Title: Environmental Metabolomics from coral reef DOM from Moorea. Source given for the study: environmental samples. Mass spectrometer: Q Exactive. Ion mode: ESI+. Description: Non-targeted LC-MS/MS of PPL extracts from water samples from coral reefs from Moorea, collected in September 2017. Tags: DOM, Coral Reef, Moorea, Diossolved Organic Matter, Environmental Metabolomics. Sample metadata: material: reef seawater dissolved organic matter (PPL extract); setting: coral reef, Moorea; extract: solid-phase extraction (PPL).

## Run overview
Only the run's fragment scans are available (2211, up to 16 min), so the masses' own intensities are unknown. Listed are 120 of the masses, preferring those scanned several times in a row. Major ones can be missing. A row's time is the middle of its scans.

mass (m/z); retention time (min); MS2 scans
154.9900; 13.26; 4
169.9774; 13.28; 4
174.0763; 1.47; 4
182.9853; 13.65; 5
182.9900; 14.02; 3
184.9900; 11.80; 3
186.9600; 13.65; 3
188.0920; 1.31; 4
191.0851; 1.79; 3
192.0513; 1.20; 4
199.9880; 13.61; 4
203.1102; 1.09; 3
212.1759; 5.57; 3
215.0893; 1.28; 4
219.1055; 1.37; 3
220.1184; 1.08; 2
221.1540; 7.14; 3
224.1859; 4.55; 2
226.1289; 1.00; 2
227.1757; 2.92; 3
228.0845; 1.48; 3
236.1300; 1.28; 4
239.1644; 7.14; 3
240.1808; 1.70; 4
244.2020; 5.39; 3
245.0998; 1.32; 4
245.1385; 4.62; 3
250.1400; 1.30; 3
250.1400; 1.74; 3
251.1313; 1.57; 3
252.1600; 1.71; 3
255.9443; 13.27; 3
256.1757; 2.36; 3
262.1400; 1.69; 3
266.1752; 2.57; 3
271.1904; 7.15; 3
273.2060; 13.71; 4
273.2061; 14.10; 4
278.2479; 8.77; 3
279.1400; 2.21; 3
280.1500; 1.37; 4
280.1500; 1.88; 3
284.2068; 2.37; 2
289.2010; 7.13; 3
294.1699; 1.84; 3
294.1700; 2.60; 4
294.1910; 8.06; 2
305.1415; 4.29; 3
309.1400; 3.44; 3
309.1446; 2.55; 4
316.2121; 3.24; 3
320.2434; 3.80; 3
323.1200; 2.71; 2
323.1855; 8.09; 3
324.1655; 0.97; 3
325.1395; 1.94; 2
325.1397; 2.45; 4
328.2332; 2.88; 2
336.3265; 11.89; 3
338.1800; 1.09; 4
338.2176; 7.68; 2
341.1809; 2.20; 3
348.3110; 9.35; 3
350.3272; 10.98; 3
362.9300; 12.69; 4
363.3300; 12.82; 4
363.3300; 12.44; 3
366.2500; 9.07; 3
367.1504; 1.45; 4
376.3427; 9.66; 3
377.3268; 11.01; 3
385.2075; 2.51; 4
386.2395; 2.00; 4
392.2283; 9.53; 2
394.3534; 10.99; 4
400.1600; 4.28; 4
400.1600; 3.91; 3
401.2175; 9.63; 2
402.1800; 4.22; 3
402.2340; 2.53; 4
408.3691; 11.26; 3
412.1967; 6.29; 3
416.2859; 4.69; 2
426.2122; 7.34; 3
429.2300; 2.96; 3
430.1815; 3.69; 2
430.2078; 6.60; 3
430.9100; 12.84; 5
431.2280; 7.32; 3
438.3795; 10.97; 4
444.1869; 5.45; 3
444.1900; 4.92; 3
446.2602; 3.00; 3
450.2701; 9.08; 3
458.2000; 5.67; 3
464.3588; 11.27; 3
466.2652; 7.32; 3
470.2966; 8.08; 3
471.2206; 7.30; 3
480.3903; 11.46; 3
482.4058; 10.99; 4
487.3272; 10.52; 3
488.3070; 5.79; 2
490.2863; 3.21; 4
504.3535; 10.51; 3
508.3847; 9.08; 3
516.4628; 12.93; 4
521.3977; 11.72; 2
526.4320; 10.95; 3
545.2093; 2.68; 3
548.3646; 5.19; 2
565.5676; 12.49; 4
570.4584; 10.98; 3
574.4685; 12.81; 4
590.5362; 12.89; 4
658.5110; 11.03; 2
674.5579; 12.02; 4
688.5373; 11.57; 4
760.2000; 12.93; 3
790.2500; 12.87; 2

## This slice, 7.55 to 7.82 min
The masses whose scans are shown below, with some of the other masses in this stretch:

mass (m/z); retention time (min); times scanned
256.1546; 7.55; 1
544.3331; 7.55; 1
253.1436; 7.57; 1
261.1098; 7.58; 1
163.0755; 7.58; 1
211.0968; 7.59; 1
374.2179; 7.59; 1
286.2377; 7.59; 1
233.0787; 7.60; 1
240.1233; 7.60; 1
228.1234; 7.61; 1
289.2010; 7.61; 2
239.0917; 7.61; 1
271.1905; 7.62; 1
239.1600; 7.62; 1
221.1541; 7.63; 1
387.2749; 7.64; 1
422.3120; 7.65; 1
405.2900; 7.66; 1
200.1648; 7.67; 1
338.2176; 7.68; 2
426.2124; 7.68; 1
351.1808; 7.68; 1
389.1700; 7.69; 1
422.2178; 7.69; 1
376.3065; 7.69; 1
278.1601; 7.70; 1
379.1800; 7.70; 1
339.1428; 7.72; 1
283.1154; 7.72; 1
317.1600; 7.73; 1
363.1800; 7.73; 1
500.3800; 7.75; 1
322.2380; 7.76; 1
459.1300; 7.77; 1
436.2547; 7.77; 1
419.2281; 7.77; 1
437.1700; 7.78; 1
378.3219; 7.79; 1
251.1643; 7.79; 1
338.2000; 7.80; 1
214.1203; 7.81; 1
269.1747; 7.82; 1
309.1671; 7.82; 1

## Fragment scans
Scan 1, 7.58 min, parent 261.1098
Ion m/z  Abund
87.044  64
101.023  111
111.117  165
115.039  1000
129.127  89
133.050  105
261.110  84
Ion C13H18NaO4+, likely [M+Na]+ of C13H18O4; structure open. This scan alone may not settle the call.

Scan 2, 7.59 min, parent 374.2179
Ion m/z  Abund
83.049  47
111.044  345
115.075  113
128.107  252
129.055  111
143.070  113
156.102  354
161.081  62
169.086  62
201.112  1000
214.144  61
Fragment formulas: 201.112 C10H17O4+, 156.102 C8H14NO2+, 128.107 C7H14NO+, 111.044 C6H7O2+. Ion formula probably C18H32NO7+.

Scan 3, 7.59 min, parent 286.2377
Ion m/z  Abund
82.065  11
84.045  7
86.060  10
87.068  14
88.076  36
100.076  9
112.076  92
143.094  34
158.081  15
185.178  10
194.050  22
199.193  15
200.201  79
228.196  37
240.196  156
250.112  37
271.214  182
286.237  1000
Mass differences fit C2H6O to 240.196. Fragments: 240.196 C14H26NO2+, 228.196 C13H26NO2+, 200.201 C12H26NO+, 158.081 C7H12NO3+, 112.076 C6H10NO+, 88.076 C4H10NO+. Ion formula probably C16H32NO3+.

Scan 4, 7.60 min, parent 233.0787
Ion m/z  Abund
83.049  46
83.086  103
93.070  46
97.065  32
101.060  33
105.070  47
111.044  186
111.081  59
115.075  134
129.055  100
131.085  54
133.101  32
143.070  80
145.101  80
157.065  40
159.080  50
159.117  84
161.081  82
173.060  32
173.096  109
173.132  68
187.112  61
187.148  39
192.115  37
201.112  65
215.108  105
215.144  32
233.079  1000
Ion C11H14NaO4+, likely [M+Na]+ of C11H14O4; structure open. This scan alone may not settle the call.

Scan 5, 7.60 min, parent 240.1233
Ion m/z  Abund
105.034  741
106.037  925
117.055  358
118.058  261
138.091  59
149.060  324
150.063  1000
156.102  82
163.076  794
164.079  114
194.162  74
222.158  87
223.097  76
Mass differences fit C3H9NO2 to 149.060. Ion C12H18NO4+, likely [M+NH4]+ of C12H14O4; structure open.

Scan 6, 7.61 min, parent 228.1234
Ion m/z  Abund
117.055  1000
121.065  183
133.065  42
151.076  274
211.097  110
Comes out with scan 4, and the two masses fit one molecule, C11H14O4, as [M+Na]+ there and [M+NH4]+ here. The ion is then C11H18NO4+.

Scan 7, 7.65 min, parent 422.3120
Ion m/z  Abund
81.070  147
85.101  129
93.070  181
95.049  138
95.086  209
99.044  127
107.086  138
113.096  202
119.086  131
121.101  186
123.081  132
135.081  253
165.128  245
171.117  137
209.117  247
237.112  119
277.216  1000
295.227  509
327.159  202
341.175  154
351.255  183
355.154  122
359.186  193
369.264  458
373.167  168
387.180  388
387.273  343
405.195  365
Fragment formulas: 295.227 C18H31O3+, 277.216 C18H29O2+. Tentatively the lipid MG 18:1;O3 (C21H40O7, [M+NH4]+).

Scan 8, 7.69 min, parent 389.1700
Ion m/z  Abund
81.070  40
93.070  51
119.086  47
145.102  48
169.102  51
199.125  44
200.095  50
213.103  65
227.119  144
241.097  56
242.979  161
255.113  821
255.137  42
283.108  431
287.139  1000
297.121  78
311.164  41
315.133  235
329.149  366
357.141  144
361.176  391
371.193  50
Mass differences fit CO to 361.176, C2H4O2 to 329.149. Ion C20H25N2O6+, likely [M+H]+ of C20H24N2O6; structure open.

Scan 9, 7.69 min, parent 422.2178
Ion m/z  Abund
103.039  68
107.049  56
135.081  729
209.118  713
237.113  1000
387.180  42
Level 3: related to the [M+NH4]+ ion of Bisphenol A (2,3-dihydroxypropyl) glycidyl ether, CC(C)(c1ccc(OCC(O)CO)cc1)c1ccc(OCC2CO2)cc1, with +CH2O2 (+46.0055 Da). Likely C22H28O7, observed as [M+NH4]+. The scaffold is a hypothesis.

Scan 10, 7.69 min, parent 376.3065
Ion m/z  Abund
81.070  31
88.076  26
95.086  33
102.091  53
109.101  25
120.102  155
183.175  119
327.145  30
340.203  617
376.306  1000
Ion formula C20H42NO5+; adduct and structure open. This scan alone may not settle the call.

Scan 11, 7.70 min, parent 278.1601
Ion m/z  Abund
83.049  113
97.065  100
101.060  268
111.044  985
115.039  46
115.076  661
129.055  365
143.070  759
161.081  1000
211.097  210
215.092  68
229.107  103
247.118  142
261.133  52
Ion formula C12H24NO6+; adduct and structure open.

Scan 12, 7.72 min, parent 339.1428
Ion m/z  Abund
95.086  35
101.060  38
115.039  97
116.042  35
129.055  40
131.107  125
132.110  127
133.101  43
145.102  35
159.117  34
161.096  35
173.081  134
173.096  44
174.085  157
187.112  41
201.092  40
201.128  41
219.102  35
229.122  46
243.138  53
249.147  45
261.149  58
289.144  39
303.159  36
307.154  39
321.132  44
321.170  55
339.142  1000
Mass differences fit H2O to 321.132. Low-mass fragments fit 173.081 C8H13O4+, 133.101 C10H13+, 131.107 C7H15O2+, 129.055 C6H9O3+, 115.039 C5H7O3+.

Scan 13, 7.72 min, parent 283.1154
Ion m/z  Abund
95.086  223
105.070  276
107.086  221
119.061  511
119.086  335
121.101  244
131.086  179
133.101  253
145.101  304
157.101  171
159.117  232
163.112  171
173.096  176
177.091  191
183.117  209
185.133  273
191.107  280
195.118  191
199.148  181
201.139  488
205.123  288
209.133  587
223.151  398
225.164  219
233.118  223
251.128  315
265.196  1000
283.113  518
Ion formula C12H20NaO6+; adduct and structure open. This ion alone may not settle the call.

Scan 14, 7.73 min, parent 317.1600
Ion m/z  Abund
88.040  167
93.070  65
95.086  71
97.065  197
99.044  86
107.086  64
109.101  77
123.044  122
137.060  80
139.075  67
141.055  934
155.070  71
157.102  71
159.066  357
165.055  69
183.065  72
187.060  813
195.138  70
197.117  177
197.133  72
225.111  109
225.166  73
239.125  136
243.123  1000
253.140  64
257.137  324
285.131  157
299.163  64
Peaks explained: 243.123 C12H19O5+, 197.117 C11H17O3+, 187.060 C8H11O5+, 159.066 C7H11O4+, 141.055 C7H9O3+, 97.065 C6H9O+. Ion C15H25O7+, likely [M+H]+ of C15H24O7; structure open.

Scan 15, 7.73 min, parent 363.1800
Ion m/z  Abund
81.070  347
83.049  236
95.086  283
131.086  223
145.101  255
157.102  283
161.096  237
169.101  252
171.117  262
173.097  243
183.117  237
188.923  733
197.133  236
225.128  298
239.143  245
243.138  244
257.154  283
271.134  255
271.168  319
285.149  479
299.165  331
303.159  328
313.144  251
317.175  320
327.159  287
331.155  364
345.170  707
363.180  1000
Mass differences fit H2O to 345.170, CH2O2 to 317.175, C2H4O2 to 303.159, CH2O2 + H2O to 299.165. Assigned ions: 345.170 C20H25O5+, 285.149 C18H21O3+, 81.070 C6H9+. Ion C20H27O6+, likely [M+H]+ of C20H26O6; structure open.

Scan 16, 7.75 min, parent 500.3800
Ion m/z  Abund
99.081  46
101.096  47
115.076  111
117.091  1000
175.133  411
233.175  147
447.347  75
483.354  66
Peaks explained: 175.133 C9H19O3+, 117.091 C6H13O2+. Likely PPG (8), CC(O)COC(C)COC(C)COC(C)COC(C)COC(C)COC(C)COC(C)CO (C24H50O9, [M+NH4]+). Likely class: Organooxygen compounds.
Structure candidates for C24H50O9 [M+NH4]+, most likely first: 0.75 PPG (8), CC(O)COC(C)COC(C)COC(C)COC(C)COC(C)COC(C)COC(C)CO; 0.05 OCCCOCCCOCCCOCCCOCCCOCCCOCCCOCCCO; 0.04 CC(O)COC(C)COC(C)COC(C)COCC(C)OCC(C)OCC(C)OCC(C)O; 0.16 other

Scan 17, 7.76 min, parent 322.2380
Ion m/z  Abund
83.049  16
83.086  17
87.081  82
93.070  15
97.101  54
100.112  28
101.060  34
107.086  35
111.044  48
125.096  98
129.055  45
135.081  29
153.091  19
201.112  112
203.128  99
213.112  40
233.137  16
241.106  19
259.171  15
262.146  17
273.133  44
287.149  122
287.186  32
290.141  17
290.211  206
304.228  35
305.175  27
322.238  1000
Mass differences fit H2O to 304.228, CH4O to 290.211. Ion C19H32NO3+, likely [M+H]+ of C19H31NO3; structure open.

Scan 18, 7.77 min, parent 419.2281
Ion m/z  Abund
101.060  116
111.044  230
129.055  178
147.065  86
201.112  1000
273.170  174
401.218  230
Mass differences fit H2O to 401.218, C6H10O4 to 273.170. [M+H]+ of C20H34O9; probably (AA-BD)2 linear, O=C(O)CCCCC(=O)OCCCCOC(=O)CCCCC(=O)OCCCCO or a near isomer.
Structure candidates for C20H34O9 [M+H]+, most likely first: 0.18 (AA-BD)2 linear, O=C(O)CCCCC(=O)OCCCCOC(=O)CCCCC(=O)OCCCCO; 0.82 other

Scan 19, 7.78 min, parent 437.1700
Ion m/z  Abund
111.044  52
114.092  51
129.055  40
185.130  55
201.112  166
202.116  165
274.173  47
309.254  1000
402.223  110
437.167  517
Low-mass fragments fit 114.092 C6H12NO+, 111.044 C6H7O2+.

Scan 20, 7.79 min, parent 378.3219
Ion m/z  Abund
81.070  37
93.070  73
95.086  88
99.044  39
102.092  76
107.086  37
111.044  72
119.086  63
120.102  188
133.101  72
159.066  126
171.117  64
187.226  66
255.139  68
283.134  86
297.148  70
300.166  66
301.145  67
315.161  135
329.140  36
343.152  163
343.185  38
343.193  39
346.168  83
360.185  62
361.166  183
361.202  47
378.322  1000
Low-mass fragments fit 133.101 C10H13+, 120.102 C5H14NO2+, 102.092 C5H12NO+, 95.086 C7H11+, 93.070 C7H9+.

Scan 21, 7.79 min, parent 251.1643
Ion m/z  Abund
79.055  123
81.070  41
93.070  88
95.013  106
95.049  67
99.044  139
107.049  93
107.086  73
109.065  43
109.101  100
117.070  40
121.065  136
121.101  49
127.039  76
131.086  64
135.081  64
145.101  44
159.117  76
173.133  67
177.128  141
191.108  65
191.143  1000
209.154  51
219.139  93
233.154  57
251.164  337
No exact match. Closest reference: Canangalia H, COC(=O)C=C(C)CCC1C(C)(O)CCC(O)C1(C)C ([M+H-2H2O]+ 249.1849), shifted by +1.9793 (+O -CH2). That gives C15H23O3+. The formula is firmer than the structure.

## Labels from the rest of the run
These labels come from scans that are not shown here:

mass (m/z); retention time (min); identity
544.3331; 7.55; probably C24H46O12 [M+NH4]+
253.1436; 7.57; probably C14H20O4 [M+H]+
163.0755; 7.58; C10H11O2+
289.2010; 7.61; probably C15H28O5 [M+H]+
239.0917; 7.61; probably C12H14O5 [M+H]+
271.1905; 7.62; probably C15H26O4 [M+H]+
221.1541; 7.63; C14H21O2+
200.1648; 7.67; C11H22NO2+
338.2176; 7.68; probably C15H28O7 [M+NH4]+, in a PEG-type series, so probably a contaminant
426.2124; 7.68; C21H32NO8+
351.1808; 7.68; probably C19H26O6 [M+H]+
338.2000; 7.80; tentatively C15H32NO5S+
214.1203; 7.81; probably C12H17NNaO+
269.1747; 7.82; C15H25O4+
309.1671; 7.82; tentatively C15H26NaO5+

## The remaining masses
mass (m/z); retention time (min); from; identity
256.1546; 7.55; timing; probably [M+NH4]+ of the molecule that gives 261.1098 (C13H18O4)
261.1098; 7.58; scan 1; probably C13H18O4 [M+Na]+
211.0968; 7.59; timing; probably [M+H]+ of the molecule that gives 233.0787 (C11H14O4)
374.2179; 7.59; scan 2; tentatively C18H32NO7+
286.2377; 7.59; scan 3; tentatively C16H32NO3+
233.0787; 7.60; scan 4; probably C11H14O4 [M+Na]+
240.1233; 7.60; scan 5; probably C12H14O4 [M+NH4]+
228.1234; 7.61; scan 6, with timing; probably [M+NH4]+ of the molecule that gives 233.0787 (C11H14O4)
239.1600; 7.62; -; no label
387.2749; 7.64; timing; probably [M+H-H2O]+ of the molecule that gives 422.3120 (tentatively MG 18:1;O3)
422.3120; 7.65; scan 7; tentatively MG 18:1;O3, C21H40O7 [M+NH4]+
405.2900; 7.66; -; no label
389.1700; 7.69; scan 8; probably C20H24N2O6 [M+H]+
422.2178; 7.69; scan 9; probably C22H28O7 [M+NH4]+
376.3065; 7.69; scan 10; probably C20H42NO5+
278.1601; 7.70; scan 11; C12H24NO6+
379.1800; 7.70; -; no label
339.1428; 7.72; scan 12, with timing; probably [M+Na]+ of the molecule that gives 317.1600 (C15H24O7)
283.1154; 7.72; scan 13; probably C12H20NaO6+
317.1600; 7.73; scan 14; probably C15H24O7 [M+H]+
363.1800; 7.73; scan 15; probably C20H26O6 [M+H]+
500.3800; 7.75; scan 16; likely PPG (8), C24H50O9 [M+NH4]+, usually a lab contaminant
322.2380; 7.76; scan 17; probably C19H31NO3 [M+H]+
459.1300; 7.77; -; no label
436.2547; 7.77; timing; probably [M+NH4]+ of the molecule that gives 419.2281 (likely (AA-BD)2 linear or an isomer), usually a lab contaminant
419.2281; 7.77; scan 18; likely (AA-BD)2 linear or an isomer, C20H34O9 [M+H]+, usually a lab contaminant
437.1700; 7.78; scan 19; no label
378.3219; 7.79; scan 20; no label
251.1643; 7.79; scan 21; C15H23O3+

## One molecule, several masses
- At 7.58 min, 2 masses probably come from one molecule, C13H18O4: 261.1098 [M+Na]+ and 256.1546 [M+NH4]+.
- At 7.60 min, 3 masses probably come from one molecule, C11H14O4: 233.0787 [M+Na]+, 211.0968 [M+H]+ and 228.1234 [M+NH4]+.
- At 7.65 min, 2 masses probably come from one molecule, tentatively MG 18:1;O3 (C21H40O7): 422.3120 [M+NH4]+ and 387.2749 [M+H-H2O]+.
- At 7.73 min, 2 masses probably come from one molecule, C15H24O7: 317.1600 [M+H]+ and 339.1428 [M+Na]+.
- At 7.77 min, 2 masses probably come from one molecule, likely (AA-BD)2 linear or an isomer (C20H34O9), usually a lab contaminant: 419.2281 [M+H]+ and 436.2547 [M+NH4]+.